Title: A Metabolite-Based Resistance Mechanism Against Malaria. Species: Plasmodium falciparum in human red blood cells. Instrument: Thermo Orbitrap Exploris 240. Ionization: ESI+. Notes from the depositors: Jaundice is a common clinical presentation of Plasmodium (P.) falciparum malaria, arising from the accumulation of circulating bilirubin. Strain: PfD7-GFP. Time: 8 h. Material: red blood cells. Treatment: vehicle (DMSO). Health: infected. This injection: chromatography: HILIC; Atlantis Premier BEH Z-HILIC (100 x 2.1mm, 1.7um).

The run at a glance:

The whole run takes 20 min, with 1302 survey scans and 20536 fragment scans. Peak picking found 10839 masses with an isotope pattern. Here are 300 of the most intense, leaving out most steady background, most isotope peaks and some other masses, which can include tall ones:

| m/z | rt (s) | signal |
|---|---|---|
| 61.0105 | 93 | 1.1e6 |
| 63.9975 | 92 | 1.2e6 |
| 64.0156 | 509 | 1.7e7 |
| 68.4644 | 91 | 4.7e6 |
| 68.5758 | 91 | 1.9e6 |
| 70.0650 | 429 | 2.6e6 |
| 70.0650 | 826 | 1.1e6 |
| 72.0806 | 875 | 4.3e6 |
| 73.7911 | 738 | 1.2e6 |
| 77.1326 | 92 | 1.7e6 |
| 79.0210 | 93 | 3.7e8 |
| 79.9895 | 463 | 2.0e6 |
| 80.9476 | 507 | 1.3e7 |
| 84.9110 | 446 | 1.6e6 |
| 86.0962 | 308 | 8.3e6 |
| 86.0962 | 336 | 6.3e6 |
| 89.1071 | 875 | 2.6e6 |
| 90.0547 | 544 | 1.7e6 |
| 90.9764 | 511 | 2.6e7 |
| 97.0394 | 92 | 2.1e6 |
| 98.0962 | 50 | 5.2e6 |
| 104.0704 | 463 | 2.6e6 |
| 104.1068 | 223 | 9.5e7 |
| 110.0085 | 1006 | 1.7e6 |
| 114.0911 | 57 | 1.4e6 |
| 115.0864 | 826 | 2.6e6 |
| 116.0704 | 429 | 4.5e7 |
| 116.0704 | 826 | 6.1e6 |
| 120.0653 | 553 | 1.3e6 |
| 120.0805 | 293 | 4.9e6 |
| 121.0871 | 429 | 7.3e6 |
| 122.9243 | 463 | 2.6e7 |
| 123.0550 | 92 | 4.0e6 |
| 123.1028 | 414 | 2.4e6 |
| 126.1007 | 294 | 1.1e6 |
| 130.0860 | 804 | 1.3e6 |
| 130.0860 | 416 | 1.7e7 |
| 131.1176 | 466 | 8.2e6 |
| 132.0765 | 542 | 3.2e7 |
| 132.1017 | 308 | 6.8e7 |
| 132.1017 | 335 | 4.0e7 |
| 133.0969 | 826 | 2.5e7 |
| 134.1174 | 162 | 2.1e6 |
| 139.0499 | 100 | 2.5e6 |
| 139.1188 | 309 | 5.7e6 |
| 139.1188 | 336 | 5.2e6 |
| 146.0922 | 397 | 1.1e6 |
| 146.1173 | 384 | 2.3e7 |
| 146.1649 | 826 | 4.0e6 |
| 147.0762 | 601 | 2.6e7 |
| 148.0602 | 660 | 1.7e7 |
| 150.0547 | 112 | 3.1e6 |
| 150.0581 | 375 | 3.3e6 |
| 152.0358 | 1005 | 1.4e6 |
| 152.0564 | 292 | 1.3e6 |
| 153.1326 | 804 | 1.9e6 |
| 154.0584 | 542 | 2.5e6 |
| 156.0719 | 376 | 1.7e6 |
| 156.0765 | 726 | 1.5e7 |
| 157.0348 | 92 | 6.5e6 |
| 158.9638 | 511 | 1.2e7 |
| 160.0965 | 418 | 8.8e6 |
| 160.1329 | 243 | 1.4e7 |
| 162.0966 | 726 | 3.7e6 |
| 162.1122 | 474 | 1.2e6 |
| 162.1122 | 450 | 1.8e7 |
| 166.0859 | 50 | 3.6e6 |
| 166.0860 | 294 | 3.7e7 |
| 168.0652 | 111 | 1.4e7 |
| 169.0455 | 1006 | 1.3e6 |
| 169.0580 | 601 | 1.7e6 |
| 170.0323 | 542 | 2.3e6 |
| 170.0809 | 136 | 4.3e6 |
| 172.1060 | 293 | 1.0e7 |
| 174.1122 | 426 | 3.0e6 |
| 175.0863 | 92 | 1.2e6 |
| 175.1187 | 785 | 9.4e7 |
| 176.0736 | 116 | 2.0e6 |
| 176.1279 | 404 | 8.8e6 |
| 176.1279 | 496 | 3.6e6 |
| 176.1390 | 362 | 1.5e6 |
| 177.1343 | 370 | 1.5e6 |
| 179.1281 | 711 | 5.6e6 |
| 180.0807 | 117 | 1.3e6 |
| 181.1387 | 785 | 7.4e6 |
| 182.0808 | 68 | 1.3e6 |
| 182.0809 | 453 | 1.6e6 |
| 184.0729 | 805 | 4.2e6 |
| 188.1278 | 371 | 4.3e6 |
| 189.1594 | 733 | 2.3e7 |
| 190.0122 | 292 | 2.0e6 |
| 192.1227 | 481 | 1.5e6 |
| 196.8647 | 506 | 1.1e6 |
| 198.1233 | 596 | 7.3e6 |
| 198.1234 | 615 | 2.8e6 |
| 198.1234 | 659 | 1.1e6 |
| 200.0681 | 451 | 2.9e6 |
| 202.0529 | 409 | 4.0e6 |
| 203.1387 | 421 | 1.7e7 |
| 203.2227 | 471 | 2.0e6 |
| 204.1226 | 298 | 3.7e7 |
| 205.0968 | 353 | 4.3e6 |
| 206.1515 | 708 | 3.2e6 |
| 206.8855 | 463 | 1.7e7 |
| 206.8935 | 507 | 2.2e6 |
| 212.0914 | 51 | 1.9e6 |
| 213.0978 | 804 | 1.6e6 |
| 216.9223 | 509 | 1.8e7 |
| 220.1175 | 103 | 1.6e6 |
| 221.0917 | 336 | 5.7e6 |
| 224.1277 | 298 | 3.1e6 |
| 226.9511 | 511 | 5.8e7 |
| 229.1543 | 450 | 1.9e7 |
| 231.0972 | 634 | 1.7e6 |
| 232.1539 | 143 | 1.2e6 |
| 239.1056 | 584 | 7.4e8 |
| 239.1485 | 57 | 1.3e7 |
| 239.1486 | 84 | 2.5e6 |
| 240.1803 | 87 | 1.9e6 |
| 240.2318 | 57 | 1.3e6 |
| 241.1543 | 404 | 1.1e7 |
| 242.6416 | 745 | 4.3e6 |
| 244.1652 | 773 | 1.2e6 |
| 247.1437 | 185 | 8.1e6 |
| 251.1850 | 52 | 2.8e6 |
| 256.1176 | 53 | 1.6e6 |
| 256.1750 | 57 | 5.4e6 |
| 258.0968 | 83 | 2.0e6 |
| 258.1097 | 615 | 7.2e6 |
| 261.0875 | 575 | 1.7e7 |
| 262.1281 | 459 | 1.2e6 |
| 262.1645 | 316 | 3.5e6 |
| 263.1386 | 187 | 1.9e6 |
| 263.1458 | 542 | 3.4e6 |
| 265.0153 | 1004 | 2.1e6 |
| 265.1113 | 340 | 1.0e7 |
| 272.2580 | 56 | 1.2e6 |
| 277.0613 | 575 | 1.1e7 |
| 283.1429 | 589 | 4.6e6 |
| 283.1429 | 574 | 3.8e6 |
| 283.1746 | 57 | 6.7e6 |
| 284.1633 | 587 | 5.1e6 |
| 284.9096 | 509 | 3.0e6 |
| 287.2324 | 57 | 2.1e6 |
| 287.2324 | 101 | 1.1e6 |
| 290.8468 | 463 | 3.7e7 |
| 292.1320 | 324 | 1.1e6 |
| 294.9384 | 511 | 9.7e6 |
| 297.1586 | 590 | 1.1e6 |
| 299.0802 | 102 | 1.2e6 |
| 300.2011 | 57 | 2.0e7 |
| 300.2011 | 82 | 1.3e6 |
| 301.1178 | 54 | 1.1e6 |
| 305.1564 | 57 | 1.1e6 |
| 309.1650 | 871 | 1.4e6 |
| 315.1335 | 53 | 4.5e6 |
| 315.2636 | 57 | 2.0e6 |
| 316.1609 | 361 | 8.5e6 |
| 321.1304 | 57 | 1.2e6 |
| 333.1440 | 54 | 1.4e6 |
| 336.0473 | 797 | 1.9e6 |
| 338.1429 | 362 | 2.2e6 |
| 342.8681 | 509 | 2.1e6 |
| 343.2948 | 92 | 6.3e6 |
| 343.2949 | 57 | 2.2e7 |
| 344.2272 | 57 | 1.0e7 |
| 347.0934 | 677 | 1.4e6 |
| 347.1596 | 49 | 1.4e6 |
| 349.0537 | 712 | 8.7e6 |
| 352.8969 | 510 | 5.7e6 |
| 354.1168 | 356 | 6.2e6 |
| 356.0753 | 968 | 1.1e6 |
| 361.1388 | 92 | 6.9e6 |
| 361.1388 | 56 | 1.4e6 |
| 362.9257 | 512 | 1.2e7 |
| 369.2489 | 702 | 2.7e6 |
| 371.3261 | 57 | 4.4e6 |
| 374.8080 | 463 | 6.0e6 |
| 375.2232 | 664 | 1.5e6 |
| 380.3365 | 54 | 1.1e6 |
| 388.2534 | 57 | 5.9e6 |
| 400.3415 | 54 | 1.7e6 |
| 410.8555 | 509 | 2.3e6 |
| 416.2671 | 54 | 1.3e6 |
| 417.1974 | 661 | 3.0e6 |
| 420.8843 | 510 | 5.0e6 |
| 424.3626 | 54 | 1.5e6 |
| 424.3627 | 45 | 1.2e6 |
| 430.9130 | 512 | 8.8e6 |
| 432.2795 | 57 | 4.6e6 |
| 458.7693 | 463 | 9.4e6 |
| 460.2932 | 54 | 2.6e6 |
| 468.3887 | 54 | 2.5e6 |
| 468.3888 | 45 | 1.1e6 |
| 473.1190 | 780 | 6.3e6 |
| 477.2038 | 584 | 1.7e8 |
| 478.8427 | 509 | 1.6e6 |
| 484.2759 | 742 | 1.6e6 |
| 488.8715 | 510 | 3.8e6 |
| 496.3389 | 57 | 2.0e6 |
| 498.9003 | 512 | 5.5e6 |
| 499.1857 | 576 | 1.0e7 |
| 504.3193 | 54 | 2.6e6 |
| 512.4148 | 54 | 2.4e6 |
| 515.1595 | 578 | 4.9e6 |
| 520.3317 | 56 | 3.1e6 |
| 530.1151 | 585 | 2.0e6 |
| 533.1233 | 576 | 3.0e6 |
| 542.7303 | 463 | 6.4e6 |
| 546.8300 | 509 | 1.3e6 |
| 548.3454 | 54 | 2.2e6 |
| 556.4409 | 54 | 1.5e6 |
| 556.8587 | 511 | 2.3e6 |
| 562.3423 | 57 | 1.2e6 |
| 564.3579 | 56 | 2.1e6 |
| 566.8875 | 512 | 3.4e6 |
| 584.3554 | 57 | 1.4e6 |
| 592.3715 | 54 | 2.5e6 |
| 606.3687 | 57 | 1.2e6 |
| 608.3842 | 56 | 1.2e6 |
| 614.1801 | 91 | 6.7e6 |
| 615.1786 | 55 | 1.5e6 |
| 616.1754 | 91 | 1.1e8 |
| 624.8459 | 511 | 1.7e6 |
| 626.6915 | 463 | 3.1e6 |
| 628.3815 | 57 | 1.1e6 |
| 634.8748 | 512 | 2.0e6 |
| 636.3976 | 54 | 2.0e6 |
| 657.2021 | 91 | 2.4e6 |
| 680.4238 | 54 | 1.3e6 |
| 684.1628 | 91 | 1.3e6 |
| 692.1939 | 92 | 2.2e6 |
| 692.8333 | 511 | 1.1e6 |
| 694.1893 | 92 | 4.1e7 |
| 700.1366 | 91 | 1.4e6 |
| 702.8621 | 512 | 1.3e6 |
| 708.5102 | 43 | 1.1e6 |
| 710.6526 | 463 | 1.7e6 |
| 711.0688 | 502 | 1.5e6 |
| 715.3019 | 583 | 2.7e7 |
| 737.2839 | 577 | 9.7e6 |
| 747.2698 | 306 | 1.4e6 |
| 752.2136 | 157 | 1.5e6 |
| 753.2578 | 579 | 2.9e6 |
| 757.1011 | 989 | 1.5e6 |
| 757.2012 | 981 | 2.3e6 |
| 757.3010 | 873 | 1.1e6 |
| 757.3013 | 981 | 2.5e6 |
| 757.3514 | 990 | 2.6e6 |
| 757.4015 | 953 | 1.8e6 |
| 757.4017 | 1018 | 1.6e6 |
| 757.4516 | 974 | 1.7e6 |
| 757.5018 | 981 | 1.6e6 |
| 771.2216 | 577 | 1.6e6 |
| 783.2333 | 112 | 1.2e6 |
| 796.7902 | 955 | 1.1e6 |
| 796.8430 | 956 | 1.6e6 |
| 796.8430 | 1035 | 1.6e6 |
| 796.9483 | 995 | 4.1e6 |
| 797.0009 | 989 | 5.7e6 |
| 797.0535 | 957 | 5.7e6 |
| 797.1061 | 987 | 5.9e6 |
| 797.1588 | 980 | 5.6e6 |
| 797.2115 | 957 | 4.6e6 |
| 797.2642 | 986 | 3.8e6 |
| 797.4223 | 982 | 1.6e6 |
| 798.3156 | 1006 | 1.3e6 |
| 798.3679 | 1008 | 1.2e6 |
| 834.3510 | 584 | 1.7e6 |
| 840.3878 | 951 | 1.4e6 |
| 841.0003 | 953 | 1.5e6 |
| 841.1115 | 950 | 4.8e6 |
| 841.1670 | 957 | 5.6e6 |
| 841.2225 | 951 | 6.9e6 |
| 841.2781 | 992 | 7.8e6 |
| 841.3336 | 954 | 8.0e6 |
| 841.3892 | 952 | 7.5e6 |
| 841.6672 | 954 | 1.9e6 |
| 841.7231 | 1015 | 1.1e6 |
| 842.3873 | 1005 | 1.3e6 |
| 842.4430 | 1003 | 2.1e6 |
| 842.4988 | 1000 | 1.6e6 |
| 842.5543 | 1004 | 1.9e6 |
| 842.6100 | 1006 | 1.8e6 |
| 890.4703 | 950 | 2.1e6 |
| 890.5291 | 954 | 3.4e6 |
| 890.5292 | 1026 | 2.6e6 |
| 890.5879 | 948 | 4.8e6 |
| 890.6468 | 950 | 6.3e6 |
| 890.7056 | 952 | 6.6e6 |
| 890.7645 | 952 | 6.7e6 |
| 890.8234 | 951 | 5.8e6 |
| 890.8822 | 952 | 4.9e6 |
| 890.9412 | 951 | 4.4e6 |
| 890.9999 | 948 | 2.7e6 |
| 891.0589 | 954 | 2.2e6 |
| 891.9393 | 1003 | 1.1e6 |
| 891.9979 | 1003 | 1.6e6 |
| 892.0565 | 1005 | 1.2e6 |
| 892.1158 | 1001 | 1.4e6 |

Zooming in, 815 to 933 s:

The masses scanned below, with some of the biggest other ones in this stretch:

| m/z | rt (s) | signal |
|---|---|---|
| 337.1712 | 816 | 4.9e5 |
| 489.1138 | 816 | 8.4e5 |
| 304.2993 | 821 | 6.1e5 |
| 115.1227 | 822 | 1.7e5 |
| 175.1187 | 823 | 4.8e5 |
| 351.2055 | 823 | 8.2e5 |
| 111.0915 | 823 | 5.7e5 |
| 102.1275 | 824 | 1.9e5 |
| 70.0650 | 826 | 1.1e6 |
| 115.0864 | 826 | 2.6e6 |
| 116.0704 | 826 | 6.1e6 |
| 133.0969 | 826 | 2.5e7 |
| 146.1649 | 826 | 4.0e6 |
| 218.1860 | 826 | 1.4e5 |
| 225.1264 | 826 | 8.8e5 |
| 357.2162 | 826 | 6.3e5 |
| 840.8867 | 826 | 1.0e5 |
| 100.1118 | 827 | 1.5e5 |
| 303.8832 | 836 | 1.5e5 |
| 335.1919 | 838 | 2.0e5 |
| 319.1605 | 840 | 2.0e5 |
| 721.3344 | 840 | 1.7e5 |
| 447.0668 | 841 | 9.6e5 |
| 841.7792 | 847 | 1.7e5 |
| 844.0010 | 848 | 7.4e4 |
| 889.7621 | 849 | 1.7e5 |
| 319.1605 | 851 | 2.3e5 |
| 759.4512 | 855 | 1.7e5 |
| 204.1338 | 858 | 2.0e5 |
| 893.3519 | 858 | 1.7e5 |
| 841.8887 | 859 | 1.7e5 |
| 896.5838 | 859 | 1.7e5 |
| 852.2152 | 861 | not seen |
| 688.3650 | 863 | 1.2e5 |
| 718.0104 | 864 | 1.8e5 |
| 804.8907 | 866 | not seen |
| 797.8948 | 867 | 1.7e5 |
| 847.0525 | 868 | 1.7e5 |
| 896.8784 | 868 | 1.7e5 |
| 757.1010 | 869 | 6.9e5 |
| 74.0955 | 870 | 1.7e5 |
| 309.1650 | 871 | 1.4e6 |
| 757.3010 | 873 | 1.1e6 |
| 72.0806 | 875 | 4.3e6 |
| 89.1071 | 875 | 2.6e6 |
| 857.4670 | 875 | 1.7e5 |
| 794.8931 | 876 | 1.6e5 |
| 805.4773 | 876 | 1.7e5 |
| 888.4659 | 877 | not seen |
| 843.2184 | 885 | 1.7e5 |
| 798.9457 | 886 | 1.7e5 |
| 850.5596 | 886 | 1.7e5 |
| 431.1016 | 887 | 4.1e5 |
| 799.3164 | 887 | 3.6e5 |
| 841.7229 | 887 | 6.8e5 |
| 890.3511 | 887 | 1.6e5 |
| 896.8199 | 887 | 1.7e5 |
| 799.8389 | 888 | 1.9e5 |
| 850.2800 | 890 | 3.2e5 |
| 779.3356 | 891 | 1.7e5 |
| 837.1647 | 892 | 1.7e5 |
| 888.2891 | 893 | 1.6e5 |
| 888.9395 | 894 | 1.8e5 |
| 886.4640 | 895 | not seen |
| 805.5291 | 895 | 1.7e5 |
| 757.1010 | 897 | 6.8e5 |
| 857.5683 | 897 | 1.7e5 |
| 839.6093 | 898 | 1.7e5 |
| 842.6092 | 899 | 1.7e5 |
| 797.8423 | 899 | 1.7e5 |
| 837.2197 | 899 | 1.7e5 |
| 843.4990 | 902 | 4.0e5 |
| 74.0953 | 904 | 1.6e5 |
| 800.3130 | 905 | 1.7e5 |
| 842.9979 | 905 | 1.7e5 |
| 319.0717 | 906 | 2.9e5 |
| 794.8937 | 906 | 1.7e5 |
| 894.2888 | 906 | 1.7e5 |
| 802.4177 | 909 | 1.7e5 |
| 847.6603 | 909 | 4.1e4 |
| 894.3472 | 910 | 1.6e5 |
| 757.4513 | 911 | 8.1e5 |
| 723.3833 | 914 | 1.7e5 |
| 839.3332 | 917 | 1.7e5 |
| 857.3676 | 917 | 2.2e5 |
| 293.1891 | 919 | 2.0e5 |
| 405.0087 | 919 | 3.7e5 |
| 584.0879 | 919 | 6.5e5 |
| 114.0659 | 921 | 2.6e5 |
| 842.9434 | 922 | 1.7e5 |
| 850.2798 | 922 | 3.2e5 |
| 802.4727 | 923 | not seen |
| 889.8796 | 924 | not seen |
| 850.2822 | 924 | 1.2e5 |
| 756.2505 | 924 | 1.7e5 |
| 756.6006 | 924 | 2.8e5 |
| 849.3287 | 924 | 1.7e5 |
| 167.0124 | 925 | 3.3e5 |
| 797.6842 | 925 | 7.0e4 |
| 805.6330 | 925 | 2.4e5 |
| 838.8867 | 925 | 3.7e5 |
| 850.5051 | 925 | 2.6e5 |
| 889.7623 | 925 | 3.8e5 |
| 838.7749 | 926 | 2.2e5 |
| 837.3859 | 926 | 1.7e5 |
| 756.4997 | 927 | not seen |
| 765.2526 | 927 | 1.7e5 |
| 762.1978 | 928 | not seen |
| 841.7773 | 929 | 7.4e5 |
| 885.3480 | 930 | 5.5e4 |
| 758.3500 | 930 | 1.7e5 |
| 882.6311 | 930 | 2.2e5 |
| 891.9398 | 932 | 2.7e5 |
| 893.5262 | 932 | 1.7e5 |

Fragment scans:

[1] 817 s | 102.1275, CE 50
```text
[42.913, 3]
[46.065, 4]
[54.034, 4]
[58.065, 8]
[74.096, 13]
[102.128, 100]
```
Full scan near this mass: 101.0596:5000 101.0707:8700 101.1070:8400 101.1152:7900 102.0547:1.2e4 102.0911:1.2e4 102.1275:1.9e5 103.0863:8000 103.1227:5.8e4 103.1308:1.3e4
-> The ion is C6H16N+. Confidence 1.00. Likely class: Organonitrogen compounds.
Assigned peaks:
  102.128: C6H16N+ precursor
  74.096: C4H12N+ (C2H4 lost)
  58.065: C3H8N+ (C3H8 lost)
  46.065: C2H8N+ (C4H8 lost)

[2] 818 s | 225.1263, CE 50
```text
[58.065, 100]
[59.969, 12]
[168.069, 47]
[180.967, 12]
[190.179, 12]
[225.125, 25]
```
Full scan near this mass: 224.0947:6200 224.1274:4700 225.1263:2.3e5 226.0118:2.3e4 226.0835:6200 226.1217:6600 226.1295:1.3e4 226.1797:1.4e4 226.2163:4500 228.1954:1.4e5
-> The ion is C8H21N2O3S+. Confidence 0.95.
Assigned peaks:
  225.125: C8H21N2O3S+ precursor
  168.069: C5H14NO3S+ (C3H7N lost)
  58.065: C3H8N+

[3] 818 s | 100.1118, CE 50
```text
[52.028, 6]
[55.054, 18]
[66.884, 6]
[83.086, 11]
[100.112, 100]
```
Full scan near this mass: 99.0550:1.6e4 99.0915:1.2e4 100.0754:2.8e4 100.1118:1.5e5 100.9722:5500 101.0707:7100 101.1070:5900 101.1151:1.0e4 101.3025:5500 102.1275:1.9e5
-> The ion is C6H14N+. Confidence 1.00. Likely class: Organonitrogen compounds.
Assigned peaks:
  100.112: C6H14N+ precursor
  83.086: C6H11+ (NH3 lost)
  55.054: C4H7+ (C2H7N lost)

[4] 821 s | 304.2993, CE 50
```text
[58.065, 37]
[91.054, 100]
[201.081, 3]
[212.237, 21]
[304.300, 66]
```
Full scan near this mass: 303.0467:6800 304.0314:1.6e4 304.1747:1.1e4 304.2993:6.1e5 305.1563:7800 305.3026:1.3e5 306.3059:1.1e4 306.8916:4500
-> [M]+ of C21H38N: Benzododecinium, CCCCCCCCCCCC[N+](C)(C)Cc1ccccc1, or an isomer much like it. Confidence 0.97. Likely class: Benzene and substituted derivatives.
Assigned peaks:
  304.300: C21H38N+ precursor
  212.237: C14H30N+ (C7H8 lost)
  91.054: C7H7+
  58.065: C3H8N+

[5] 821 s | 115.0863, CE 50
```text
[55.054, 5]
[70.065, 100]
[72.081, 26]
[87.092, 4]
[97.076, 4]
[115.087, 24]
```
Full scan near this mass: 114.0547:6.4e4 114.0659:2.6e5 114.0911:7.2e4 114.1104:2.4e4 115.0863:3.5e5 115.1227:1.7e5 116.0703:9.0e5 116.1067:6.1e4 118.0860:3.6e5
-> C5H11N2O+; most likely C5H10N2O as [M+H]+. No structure assigned. Confidence 0.75. Likely class: Carboxylic acids and derivatives.
Assigned peaks:
  115.087: C5H11N2O+ precursor
  97.076: C5H9N2+ (H2O lost)
  72.081: C4H10N+ (HNCO lost)
  70.065: C4H8N+ (CH3NO lost)
  55.054: C4H7+ (CH4N2O lost)
Chance of each structure:
  3-aminopiperidin-2-one, NC1CCCNC1=O as [M+H]+: 0.46
  Ornithine, NCCCC(N)C(=O)O as [M+H-H2O]+: 0.18
  something else: 0.36

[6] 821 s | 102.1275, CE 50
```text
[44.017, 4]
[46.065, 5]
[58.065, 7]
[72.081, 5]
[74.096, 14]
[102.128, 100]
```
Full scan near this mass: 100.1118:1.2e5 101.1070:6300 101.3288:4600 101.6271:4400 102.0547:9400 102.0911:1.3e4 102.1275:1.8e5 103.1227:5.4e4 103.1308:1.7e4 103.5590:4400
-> The ion is C6H16N+. Confidence 1.00. Likely class: Organonitrogen compounds.
Assigned peaks:
  102.128: C6H16N+ precursor
  74.096: C4H12N+ (C2H4 lost)
  72.081: C4H10N+ (C2H6 lost)
  58.065: C3H8N+ (C3H8 lost)
  46.065: C2H8N+ (C4H8 lost)

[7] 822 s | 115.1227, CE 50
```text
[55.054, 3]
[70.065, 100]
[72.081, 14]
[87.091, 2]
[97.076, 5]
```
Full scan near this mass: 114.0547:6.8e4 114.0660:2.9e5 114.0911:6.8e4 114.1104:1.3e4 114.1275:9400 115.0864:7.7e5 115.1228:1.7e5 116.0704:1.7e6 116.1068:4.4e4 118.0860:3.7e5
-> C6H15N2+; most likely C6H14N2 as [M+H]+. No structure assigned. Confidence 0.91. Likely class: Organonitrogen compounds.
Assigned peaks:
  72.081: C4H10N+ (C2H5N lost)
  70.065: C4H8N+ (C2H7N lost)

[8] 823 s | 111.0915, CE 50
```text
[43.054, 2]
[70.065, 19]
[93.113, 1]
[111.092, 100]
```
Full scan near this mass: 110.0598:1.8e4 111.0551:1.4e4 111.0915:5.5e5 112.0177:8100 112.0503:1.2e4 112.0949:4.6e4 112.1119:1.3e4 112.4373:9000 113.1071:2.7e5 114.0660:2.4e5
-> The ion is C6H11N2+. Confidence 0.99.
Assigned peaks:
  111.092: C6H11N2+ precursor
  70.065: C4H8N+ (C2H3N lost)
  43.054: C3H7+ (C3H4N2 lost)

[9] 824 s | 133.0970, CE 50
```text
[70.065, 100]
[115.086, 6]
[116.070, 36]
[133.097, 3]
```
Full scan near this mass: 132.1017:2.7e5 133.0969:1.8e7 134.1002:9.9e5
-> [M+H]+ of C5H12N2O2, probably Ornithine, NCCCC(N)C(=O)O. Confidence 0.83. Likely class: Carboxylic acids and derivatives.
Assigned peaks:
  133.097: C5H13N2O2+ precursor
  116.070: C5H10NO2+ (NH3 lost)
  115.086: C5H11N2O+ (H2O lost)
  70.065: C4H8N+ (CH5NO2 lost)
Chance of each structure for C5H12N2O2 [M+H]+:
  Ornithine, NCCCC(N)C(=O)O: 0.83
  something else: 0.17

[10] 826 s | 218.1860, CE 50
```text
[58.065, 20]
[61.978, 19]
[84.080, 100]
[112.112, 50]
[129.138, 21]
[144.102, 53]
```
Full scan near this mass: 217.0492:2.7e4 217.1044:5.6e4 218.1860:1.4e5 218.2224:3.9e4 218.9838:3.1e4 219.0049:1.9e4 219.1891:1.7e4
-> C10H24N3O2+; most likely C10H23N3O2 as [M+H]+. No structure assigned. Confidence 0.98.
Assigned peaks:
  144.102: C7H14NO2+ (C3H10N2 lost)
  129.138: C7H17N2+ (C3H7NO2 lost)
  112.112: C7H14N+
  84.080: C5H10N+
  58.065: C3H8N+
Chance of each structure for C10H23N3O2 [M+H]+:
  Spermic acid 1, NCCCNCCCCNCCC(=O)O: 0.35
  3-hydroxypropionyl spermidine, NCCCNCCCCNC(=O)CCO: 0.04
  N-[4-(3-aminopropylamino)butyl]-2-methoxyacetamide, COCC(=O)NCCCCNCCCN: 0.03
  something else: 0.58

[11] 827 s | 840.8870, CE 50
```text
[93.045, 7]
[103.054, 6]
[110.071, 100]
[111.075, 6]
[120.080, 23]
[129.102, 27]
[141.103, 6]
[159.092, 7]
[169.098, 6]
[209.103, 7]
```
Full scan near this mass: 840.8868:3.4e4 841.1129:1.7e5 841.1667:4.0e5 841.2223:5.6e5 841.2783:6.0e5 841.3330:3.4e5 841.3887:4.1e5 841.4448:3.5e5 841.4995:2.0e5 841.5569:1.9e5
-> Fragments with one fitting formula: 159.092 C10H11N2+, 141.103 C7H13N2O+, 129.102 C6H13N2O+, 120.080 C8H10N+, 110.071 C5H8N3+, 103.054 C8H7+, 93.045 C5H5N2+. Possible markers: 120.080 (phenylalanine immonium), 110.071 (histidine immonium). No confident formula. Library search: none. The spectrum may be mixed.

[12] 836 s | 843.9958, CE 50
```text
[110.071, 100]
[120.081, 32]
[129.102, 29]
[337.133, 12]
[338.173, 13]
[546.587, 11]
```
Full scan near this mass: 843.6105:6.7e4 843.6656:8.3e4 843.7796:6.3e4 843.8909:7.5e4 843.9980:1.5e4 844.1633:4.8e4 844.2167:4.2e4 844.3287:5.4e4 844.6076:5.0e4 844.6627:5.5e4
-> Fragments with one fitting formula: 129.102 C6H13N2O+, 120.081 C8H10N+, 110.071 C5H8N3+. Possible markers: 120.081 (phenylalanine immonium), 110.071 (histidine immonium). No confident formula. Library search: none. The spectrum may be mixed.

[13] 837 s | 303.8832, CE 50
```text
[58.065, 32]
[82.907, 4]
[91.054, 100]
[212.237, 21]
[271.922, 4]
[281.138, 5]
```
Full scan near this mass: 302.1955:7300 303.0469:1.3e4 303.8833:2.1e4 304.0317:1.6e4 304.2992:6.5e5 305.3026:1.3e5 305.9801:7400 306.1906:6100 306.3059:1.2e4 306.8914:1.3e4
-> Fragments with one fitting formula: 91.054 C7H7+, 58.065 C3H8N+. Possible markers: 91.054 (benzyl or tropylium). No confident formula. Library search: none. The spectrum may be mixed.

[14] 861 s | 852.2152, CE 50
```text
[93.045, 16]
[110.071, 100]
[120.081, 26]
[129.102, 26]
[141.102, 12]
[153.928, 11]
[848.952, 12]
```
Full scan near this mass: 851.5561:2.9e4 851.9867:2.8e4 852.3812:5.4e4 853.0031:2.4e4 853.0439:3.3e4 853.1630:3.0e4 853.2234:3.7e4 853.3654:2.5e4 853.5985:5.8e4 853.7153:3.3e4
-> Fragments with one fitting formula: 129.102 C6H13N2O+, 120.081 C8H10N+, 110.071 C5H8N3+, 93.045 C5H5N2+. Possible markers: 120.081 (phenylalanine immonium), 110.071 (histidine immonium). No confident formula. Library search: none.

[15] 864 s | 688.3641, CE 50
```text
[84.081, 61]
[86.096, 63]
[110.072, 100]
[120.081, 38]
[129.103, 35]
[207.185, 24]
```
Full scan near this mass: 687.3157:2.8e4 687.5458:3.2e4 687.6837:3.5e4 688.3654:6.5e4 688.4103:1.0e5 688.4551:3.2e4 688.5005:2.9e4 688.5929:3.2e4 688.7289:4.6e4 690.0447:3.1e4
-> Fragments with one fitting formula: 120.081 C8H10N+, 110.072 C5H8N3+, 86.096 C5H12N+, 84.081 C5H10N+. Possible markers: 120.081 (phenylalanine immonium), 110.072 (histidine immonium), 86.096 (leucine or isoleucine immonium). No confident formula. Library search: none. The spectrum may be mixed.

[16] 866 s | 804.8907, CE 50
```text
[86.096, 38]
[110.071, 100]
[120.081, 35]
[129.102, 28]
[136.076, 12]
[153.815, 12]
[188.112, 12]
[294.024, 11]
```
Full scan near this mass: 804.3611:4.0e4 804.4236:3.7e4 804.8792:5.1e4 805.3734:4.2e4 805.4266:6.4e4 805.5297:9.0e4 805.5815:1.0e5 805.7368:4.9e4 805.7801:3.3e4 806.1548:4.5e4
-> Fragments with one fitting formula: 136.076 C8H10NO+, 129.102 C6H13N2O+, 110.071 C5H8N3+, 86.096 C5H12N+. Possible markers: 110.071 (histidine immonium), 86.096 (leucine or isoleucine immonium). No confident formula. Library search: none.

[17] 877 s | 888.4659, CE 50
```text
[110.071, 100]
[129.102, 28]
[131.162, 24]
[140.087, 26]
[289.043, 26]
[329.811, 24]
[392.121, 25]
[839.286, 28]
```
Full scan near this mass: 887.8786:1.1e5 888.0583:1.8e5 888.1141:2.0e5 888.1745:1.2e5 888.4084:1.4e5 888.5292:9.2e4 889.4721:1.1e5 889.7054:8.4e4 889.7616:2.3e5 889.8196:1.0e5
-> Fragments with one fitting formula: 129.102 C6H13N2O+, 110.071 C5H8N3+. Possible markers: 110.071 (histidine immonium). No confident formula. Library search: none.

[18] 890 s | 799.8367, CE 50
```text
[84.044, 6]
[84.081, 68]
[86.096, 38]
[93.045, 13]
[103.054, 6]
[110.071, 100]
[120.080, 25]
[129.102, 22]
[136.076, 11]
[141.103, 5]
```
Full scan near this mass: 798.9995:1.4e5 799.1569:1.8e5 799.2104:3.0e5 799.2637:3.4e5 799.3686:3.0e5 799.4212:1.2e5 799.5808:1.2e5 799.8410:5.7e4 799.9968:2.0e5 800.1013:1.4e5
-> Fragments with one fitting formula: 136.076 C8H10NO+, 129.102 C6H13N2O+, 120.080 C8H10N+, 110.071 C5H8N3+, 103.054 C8H7+, 93.045 C5H5N2+, 86.096 C5H12N+, 84.081 C5H10N+, 84.044 C4H6NO+. Possible markers: 120.080 (phenylalanine immonium), 110.071 (histidine immonium), 86.096 (leucine or isoleucine immonium). No confident formula. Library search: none. The spectrum may be mixed.

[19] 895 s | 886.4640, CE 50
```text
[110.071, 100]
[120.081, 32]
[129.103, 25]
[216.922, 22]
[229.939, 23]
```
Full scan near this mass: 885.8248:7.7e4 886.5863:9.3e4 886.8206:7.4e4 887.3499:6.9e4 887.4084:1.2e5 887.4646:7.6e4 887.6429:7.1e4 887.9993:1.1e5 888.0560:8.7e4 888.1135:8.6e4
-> Fragments with one fitting formula: 120.081 C8H10N+, 110.071 C5H8N3+. Possible markers: 120.081 (phenylalanine immonium), 110.071 (histidine immonium). No confident formula. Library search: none.

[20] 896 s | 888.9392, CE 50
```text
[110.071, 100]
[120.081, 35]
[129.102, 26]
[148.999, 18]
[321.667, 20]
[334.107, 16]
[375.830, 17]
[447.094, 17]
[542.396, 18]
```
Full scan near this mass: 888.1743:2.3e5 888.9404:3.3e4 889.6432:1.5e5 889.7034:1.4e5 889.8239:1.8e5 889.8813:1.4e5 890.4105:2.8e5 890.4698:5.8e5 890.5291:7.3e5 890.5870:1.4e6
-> Fragments with one fitting formula: 129.102 C6H13N2O+, 120.081 C8H10N+, 110.071 C5H8N3+. Possible markers: 120.081 (phenylalanine immonium), 110.071 (histidine immonium). No confident formula. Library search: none. The spectrum may be mixed.

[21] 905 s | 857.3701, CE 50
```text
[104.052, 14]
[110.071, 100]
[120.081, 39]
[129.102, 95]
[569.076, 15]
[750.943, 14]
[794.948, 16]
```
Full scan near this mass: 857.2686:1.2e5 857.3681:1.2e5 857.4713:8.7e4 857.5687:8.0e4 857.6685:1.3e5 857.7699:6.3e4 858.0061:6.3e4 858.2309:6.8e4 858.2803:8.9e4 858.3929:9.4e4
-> Fragments with one fitting formula: 129.102 C6H13N2O+, 120.081 C8H10N+, 110.071 C5H8N3+. Possible markers: 120.081 (phenylalanine immonium), 110.071 (histidine immonium). No confident formula. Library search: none. The spectrum may be mixed.

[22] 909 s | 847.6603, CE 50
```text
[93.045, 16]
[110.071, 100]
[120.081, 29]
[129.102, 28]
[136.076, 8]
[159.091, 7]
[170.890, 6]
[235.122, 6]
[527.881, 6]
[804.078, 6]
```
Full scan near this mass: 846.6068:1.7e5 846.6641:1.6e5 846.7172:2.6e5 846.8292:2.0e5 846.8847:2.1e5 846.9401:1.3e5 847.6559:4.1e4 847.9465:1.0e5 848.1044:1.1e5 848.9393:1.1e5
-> Fragments with one fitting formula: 159.091 C10H11N2+, 136.076 C8H10NO+, 129.102 C6H13N2O+, 120.081 C8H10N+, 110.071 C5H8N3+, 93.045 C5H5N2+. Possible markers: 120.081 (phenylalanine immonium), 110.071 (histidine immonium). No confident formula. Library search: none. The spectrum may be mixed.

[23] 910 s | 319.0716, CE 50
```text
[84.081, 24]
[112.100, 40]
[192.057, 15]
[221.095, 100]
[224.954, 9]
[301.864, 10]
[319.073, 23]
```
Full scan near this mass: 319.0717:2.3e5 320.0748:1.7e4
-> C8H20N2O7PS+; most likely C8H19N2O7PS as [M+H]+. No structure assigned. Confidence 0.95. Likely class: Organic phosphoric acids and derivatives.
Assigned peaks:
  319.073: C8H20N2O7PS+ precursor
  221.095: C8H17N2O3S+ (H3PO4 lost)
  84.081: C5H10N+
Chance of each structure for C8H19N2O7PS [M+H]+:
  O=P(O)(O)OCCN1CCN(CCS(=O)(=O)O)CC1 (in silico): 0.24
  something else: 0.76

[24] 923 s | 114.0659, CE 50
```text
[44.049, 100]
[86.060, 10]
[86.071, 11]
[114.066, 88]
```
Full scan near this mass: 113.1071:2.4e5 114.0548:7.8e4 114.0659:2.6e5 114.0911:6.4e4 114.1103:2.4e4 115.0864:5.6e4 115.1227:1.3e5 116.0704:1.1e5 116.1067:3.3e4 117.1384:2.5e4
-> C4H8N3O+; most likely C4H7N3O as [M+H]+. No structure assigned. Confidence 0.83.
Assigned peaks:
  114.066: C4H8N3O+ precursor
  86.071: C3H8N3+ (CO lost)
  44.049: C2H6N+ (C2H2N2O lost)
Chance of each structure for C4H7N3O [M+H]+:
  Creatinine, CN1CC(=O)NC1=N: 0.36
  something else: 0.64

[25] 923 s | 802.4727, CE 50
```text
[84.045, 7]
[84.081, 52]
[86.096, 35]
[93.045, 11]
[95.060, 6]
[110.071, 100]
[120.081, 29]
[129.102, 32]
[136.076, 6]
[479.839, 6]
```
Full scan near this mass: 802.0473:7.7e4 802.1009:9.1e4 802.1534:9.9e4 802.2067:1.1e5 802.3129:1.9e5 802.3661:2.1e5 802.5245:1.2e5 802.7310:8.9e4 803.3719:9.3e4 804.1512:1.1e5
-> Fragments with one fitting formula: 136.076 C8H10NO+, 129.102 C6H13N2O+, 120.081 C8H10N+, 110.071 C5H8N3+, 95.060 C5H7N2+, 93.045 C5H5N2+, 86.096 C5H12N+, 84.081 C5H10N+, 84.045 C4H6NO+. Possible markers: 120.081 (phenylalanine immonium), 110.071 (histidine immonium), 86.096 (leucine or isoleucine immonium). No confident formula. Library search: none.

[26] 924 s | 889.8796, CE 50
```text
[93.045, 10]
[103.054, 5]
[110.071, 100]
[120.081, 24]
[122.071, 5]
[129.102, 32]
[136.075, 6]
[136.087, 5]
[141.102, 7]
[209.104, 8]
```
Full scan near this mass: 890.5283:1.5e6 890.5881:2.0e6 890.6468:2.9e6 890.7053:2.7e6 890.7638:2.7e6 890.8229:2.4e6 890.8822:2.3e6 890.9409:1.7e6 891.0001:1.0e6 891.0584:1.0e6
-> Fragments with one fitting formula: 141.102 C7H13N2O+, 136.075 C8H10NO+, 129.102 C6H13N2O+, 120.081 C8H10N+, 110.071 C5H8N3+, 93.045 C5H5N2+. Possible markers: 120.081 (phenylalanine immonium), 110.071 (histidine immonium). No confident formula. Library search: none.

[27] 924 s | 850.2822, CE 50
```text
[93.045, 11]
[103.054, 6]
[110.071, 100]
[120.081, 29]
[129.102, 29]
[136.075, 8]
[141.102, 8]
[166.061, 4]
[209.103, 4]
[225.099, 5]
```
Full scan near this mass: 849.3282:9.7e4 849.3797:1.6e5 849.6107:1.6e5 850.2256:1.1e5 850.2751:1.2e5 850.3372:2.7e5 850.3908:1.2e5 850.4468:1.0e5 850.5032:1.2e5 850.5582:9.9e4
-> Fragments with one fitting formula: 141.102 C7H13N2O+, 136.075 C8H10NO+, 129.102 C6H13N2O+, 120.081 C8H10N+, 110.071 C5H8N3+, 103.054 C8H7+, 93.045 C5H5N2+. Possible markers: 120.081 (phenylalanine immonium), 110.071 (histidine immonium). No confident formula. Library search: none. The spectrum may be mixed.

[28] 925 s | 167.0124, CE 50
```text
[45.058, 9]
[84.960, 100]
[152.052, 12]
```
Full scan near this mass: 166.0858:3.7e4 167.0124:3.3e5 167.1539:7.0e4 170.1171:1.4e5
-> Likely calcium adduct ion: CaC5H7N2O2+. This scan alone may not settle the call. Confidence 0.87.

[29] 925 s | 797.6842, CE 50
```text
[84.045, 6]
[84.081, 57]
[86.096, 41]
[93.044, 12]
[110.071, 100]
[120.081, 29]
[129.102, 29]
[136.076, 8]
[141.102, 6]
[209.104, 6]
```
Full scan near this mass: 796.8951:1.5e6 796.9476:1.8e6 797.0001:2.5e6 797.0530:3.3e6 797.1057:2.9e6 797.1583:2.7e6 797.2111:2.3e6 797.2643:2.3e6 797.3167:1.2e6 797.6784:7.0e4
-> Fragments with one fitting formula: 141.102 C7H13N2O+, 136.076 C8H10NO+, 129.102 C6H13N2O+, 120.081 C8H10N+, 110.071 C5H8N3+, 93.044 C5H5N2+, 86.096 C5H12N+, 84.081 C5H10N+, 84.045 C4H6NO+. Possible markers: 120.081 (phenylalanine immonium), 110.071 (histidine immonium), 86.096 (leucine or isoleucine immonium). No confident formula. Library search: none. The spectrum may be mixed.

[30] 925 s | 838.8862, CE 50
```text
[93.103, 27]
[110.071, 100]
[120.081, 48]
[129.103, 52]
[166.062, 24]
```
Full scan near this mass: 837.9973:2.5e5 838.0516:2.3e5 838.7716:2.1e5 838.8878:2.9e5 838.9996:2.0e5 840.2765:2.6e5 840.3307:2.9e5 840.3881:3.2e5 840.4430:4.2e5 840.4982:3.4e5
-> Fragments with one fitting formula: 120.081 C8H10N+, 110.071 C5H8N3+. Possible markers: 120.081 (phenylalanine immonium), 110.071 (histidine immonium). No confident formula. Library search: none. The spectrum may be mixed.

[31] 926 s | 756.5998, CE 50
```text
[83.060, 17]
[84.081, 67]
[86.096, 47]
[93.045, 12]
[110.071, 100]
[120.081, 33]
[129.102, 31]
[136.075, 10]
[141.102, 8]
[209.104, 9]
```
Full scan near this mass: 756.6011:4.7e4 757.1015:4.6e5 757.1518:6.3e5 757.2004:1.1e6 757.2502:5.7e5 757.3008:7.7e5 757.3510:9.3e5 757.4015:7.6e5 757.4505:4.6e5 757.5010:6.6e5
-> Fragments with one fitting formula: 141.102 C7H13N2O+, 136.075 C8H10NO+, 120.081 C8H10N+, 110.071 C5H8N3+, 93.045 C5H5N2+, 86.096 C5H12N+, 84.081 C5H10N+, 83.060 C4H7N2+. Possible markers: 120.081 (phenylalanine immonium), 110.071 (histidine immonium), 86.096 (leucine or isoleucine immonium). No confident formula. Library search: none. The spectrum may be mixed.

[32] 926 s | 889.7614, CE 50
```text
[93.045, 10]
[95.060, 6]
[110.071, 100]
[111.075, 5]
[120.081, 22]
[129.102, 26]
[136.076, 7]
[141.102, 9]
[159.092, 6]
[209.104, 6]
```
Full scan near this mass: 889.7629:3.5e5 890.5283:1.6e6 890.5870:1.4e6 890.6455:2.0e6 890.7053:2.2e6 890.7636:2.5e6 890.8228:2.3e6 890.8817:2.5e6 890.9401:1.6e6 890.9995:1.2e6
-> Fragments with one fitting formula: 159.092 C10H11N2+, 141.102 C7H13N2O+, 136.076 C8H10NO+, 129.102 C6H13N2O+, 120.081 C8H10N+, 110.071 C5H8N3+, 95.060 C5H7N2+, 93.045 C5H5N2+. Possible markers: 120.081 (phenylalanine immonium), 110.071 (histidine immonium). No confident formula. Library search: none. The spectrum may be mixed.

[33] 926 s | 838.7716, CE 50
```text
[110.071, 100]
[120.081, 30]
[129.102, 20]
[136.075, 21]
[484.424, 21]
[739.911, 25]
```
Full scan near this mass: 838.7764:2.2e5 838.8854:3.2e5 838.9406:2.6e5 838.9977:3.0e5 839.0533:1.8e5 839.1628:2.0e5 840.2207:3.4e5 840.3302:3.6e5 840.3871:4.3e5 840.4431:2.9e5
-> Fragments with one fitting formula: 136.075 C8H10NO+, 129.102 C6H13N2O+, 120.081 C8H10N+, 110.071 C5H8N3+. Possible markers: 136.075 (tyrosine immonium), 120.081 (phenylalanine immonium), 110.071 (histidine immonium). No confident formula. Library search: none. The spectrum may be mixed.

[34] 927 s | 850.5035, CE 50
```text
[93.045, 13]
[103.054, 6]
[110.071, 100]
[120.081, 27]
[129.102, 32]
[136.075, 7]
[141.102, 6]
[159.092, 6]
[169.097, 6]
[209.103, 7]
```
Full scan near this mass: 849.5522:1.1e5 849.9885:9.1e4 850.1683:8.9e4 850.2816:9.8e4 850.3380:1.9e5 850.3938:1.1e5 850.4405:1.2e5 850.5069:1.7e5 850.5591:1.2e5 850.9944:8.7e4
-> Fragments with one fitting formula: 169.097 C8H13N2O2+, 159.092 C10H11N2+, 141.102 C7H13N2O+, 136.075 C8H10NO+, 129.102 C6H13N2O+, 120.081 C8H10N+, 110.071 C5H8N3+, 103.054 C8H7+, 93.045 C5H5N2+. Possible markers: 120.081 (phenylalanine immonium), 110.071 (histidine immonium). No confident formula. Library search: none. The spectrum may be mixed.

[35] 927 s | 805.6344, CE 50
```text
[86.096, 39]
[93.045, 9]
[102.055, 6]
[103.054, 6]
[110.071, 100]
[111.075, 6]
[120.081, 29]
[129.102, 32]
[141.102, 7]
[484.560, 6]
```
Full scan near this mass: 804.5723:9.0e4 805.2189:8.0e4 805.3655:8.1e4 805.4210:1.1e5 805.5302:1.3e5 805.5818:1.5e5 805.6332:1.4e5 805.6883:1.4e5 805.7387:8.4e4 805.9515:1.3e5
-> Fragments with one fitting formula: 141.102 C7H13N2O+, 129.102 C6H13N2O+, 120.081 C8H10N+, 110.071 C5H8N3+, 103.054 C8H7+, 102.055 C4H8NO2+, 93.045 C5H5N2+, 86.096 C5H12N+. Possible markers: 120.081 (phenylalanine immonium), 110.071 (histidine immonium), 86.096 (leucine or isoleucine immonium). No confident formula. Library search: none. The spectrum may be mixed.

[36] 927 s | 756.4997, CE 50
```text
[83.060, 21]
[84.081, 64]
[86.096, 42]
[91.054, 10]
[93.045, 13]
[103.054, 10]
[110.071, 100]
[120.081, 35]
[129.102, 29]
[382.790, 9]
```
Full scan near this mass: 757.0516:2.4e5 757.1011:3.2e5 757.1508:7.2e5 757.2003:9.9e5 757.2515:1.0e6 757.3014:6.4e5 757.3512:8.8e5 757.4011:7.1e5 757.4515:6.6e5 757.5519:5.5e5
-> Formula candidates: C39H70N3O11+ 0.64. Assuming C39H70N3O11+: peaks explained: 129.102 C6H13N2O+, 120.081 C8H10N+, 110.071 C5H8N3+, 103.054 C8H7+, 93.045 C5H5N2+, 91.054 C7H7+, 86.096 C5H12N+, 84.081 C5H10N+, 83.060 C4H7N2+. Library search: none.

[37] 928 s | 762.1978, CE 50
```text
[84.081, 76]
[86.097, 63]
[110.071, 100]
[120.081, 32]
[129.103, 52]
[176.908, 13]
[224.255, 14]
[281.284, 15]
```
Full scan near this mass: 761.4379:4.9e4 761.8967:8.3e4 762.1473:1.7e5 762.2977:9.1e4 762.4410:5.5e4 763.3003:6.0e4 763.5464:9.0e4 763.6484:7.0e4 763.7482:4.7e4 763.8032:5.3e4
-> Fragments with one fitting formula: 120.081 C8H10N+, 110.071 C5H8N3+, 86.097 C5H12N+, 84.081 C5H10N+. Possible markers: 120.081 (phenylalanine immonium), 110.071 (histidine immonium), 86.097 (leucine or isoleucine immonium). No confident formula. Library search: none.

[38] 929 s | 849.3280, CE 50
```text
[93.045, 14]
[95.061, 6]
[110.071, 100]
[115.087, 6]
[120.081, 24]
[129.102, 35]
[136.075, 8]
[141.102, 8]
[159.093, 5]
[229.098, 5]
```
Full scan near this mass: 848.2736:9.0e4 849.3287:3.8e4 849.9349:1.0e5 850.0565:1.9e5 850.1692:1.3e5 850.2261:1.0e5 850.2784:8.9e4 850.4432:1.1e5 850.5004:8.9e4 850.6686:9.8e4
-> Fragments with one fitting formula: 141.102 C7H13N2O+, 136.075 C8H10NO+, 129.102 C6H13N2O+, 120.081 C8H10N+, 115.087 C5H11N2O+, 110.071 C5H8N3+, 95.061 C5H7N2+, 93.045 C5H5N2+. Possible markers: 120.081 (phenylalanine immonium), 110.071 (histidine immonium). No confident formula. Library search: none. The spectrum may be mixed.

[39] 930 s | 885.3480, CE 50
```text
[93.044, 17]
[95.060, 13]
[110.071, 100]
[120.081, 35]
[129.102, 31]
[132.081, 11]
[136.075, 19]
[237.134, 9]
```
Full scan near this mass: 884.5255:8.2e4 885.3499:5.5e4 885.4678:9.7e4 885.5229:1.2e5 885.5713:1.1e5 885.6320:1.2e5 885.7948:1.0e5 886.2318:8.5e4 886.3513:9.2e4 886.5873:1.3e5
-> Fragments with one fitting formula: 136.075 C8H10NO+, 132.081 C9H10N+, 129.102 C6H13N2O+, 120.081 C8H10N+, 110.071 C5H8N3+, 95.060 C5H7N2+, 93.044 C5H5N2+. Possible markers: 136.075 (tyrosine immonium), 120.081 (phenylalanine immonium), 110.071 (histidine immonium). No confident formula. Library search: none. The spectrum may be mixed.

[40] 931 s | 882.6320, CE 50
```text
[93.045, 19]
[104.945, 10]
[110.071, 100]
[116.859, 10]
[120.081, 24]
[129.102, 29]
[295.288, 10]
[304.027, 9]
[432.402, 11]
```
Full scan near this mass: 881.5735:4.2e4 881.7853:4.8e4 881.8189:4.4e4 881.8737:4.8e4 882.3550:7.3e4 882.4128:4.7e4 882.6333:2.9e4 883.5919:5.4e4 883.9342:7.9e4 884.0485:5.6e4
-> Fragments with one fitting formula: 129.102 C6H13N2O+, 120.081 C8H10N+, 110.071 C5H8N3+, 93.045 C5H5N2+. Possible markers: 120.081 (phenylalanine immonium), 110.071 (histidine immonium). No confident formula. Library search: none. The spectrum may be mixed.

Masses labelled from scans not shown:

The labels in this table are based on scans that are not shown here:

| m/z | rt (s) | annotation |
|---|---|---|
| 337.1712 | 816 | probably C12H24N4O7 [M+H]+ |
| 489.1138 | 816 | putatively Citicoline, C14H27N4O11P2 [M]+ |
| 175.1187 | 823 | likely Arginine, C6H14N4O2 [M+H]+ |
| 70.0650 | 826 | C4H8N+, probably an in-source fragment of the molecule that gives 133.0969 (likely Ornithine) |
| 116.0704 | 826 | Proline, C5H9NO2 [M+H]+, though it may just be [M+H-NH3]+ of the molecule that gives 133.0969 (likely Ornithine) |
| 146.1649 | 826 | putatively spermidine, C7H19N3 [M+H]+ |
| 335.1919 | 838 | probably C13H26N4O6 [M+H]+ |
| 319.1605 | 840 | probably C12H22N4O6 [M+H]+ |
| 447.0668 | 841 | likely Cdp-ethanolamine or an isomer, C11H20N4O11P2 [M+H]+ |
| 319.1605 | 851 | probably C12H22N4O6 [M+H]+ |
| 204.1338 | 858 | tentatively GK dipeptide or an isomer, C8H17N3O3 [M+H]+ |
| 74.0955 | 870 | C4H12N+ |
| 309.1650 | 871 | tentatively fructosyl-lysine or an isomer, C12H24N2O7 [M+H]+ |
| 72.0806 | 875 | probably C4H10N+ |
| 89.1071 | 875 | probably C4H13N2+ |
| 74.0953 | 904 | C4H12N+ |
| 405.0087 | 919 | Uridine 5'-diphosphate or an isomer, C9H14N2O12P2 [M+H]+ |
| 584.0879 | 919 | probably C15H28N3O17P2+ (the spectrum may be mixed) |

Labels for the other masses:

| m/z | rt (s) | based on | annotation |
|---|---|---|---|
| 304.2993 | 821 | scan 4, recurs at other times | Benzododecinium or an isomer, C21H38N [M]+, usually a lab contaminant (perhaps background, or a peak's tail) |
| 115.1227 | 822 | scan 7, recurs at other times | probably C6H14N2 [M+H]+ (perhaps background, or a peak's tail) |
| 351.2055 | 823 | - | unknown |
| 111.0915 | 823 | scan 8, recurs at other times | C6H11N2+ (perhaps background, or a peak's tail) |
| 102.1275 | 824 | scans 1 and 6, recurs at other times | C6H16N+ (perhaps background, or a peak's tail) |
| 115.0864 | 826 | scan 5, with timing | probably [M+H-H2O]+ of the molecule that gives 133.0969 (likely Ornithine) |
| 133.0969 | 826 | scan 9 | likely Ornithine, C5H12N2O2 [M+H]+ |
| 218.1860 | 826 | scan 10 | probably C10H23N3O2 [M+H]+ |
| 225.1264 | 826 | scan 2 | C8H21N2O3S+ |
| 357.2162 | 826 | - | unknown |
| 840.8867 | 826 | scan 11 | unknown |
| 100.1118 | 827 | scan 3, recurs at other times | C6H14N+ (perhaps background, or a peak's tail) |
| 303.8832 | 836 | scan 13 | unknown |
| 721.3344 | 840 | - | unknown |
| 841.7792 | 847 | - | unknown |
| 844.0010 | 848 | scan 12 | unknown |
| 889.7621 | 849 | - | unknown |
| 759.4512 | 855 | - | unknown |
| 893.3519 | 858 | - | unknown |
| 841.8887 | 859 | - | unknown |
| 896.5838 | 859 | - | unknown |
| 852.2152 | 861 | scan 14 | unknown |
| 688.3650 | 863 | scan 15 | unknown |
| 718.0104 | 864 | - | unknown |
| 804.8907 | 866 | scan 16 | unknown |
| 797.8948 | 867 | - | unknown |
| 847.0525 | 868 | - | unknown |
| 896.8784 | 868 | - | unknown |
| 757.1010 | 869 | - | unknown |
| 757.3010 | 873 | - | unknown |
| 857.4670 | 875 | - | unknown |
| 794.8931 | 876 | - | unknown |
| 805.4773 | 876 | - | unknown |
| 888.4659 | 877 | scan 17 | unknown |
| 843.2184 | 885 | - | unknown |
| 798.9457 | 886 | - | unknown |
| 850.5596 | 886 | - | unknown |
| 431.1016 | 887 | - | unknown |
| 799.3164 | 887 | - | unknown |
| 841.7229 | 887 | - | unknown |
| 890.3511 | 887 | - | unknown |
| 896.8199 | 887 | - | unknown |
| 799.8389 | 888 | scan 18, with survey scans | probably an isotope peak of 797.8423 |
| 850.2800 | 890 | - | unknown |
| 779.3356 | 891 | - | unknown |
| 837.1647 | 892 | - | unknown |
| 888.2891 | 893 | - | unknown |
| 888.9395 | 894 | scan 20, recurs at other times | unknown (perhaps background, or a peak's tail) |
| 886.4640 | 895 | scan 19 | unknown |
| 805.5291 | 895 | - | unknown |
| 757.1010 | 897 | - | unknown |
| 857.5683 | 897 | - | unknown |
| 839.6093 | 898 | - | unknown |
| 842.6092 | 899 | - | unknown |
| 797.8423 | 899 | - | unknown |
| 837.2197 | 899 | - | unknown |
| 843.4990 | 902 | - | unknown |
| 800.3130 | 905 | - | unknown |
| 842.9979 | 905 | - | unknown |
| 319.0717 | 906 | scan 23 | probably C8H19N2O7PS [M+H]+ |
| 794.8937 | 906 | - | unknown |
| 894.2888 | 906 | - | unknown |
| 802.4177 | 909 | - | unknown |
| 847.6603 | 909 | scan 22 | unknown |
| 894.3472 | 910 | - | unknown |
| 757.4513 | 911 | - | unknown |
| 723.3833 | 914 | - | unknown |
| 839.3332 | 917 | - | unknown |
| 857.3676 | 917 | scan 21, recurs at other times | unknown (perhaps background, or a peak's tail) |
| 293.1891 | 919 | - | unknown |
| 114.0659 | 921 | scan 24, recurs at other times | probably C4H7N3O [M+H]+ (perhaps background, or a peak's tail) |
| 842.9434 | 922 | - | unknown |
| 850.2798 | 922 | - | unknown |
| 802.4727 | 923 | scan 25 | unknown |
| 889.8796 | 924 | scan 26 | unknown |
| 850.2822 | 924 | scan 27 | unknown |
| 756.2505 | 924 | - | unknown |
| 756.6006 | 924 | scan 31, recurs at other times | unknown (perhaps background, or a peak's tail) |
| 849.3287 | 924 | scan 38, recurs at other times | unknown (perhaps background, or a peak's tail) |
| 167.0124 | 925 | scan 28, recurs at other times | probably a calcium adduct ion (perhaps background, or a peak's tail) |
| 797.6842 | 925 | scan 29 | unknown |
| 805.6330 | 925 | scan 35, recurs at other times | unknown (perhaps background, or a peak's tail) |
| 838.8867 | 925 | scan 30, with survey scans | probably an isotope peak of 838.5526 |
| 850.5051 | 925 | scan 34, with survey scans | probably an isotope peak of 850.1689 |
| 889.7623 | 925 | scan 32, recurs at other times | unknown (perhaps background, or a peak's tail) |
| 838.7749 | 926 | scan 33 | unknown |
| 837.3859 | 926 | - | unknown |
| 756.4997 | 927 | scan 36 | unknown |
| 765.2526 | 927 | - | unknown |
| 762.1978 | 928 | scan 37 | unknown |
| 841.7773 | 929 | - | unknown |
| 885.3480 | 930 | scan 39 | unknown |
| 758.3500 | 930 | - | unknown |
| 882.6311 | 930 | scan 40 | unknown |
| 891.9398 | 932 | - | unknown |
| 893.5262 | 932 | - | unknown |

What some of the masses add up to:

- At 826 s, 3 masses probably come from one molecule, likely Ornithine (C5H12N2O2): 133.0969 [M+H]+, 115.0864 [M+H-H2O]+ and 70.0650 fragment.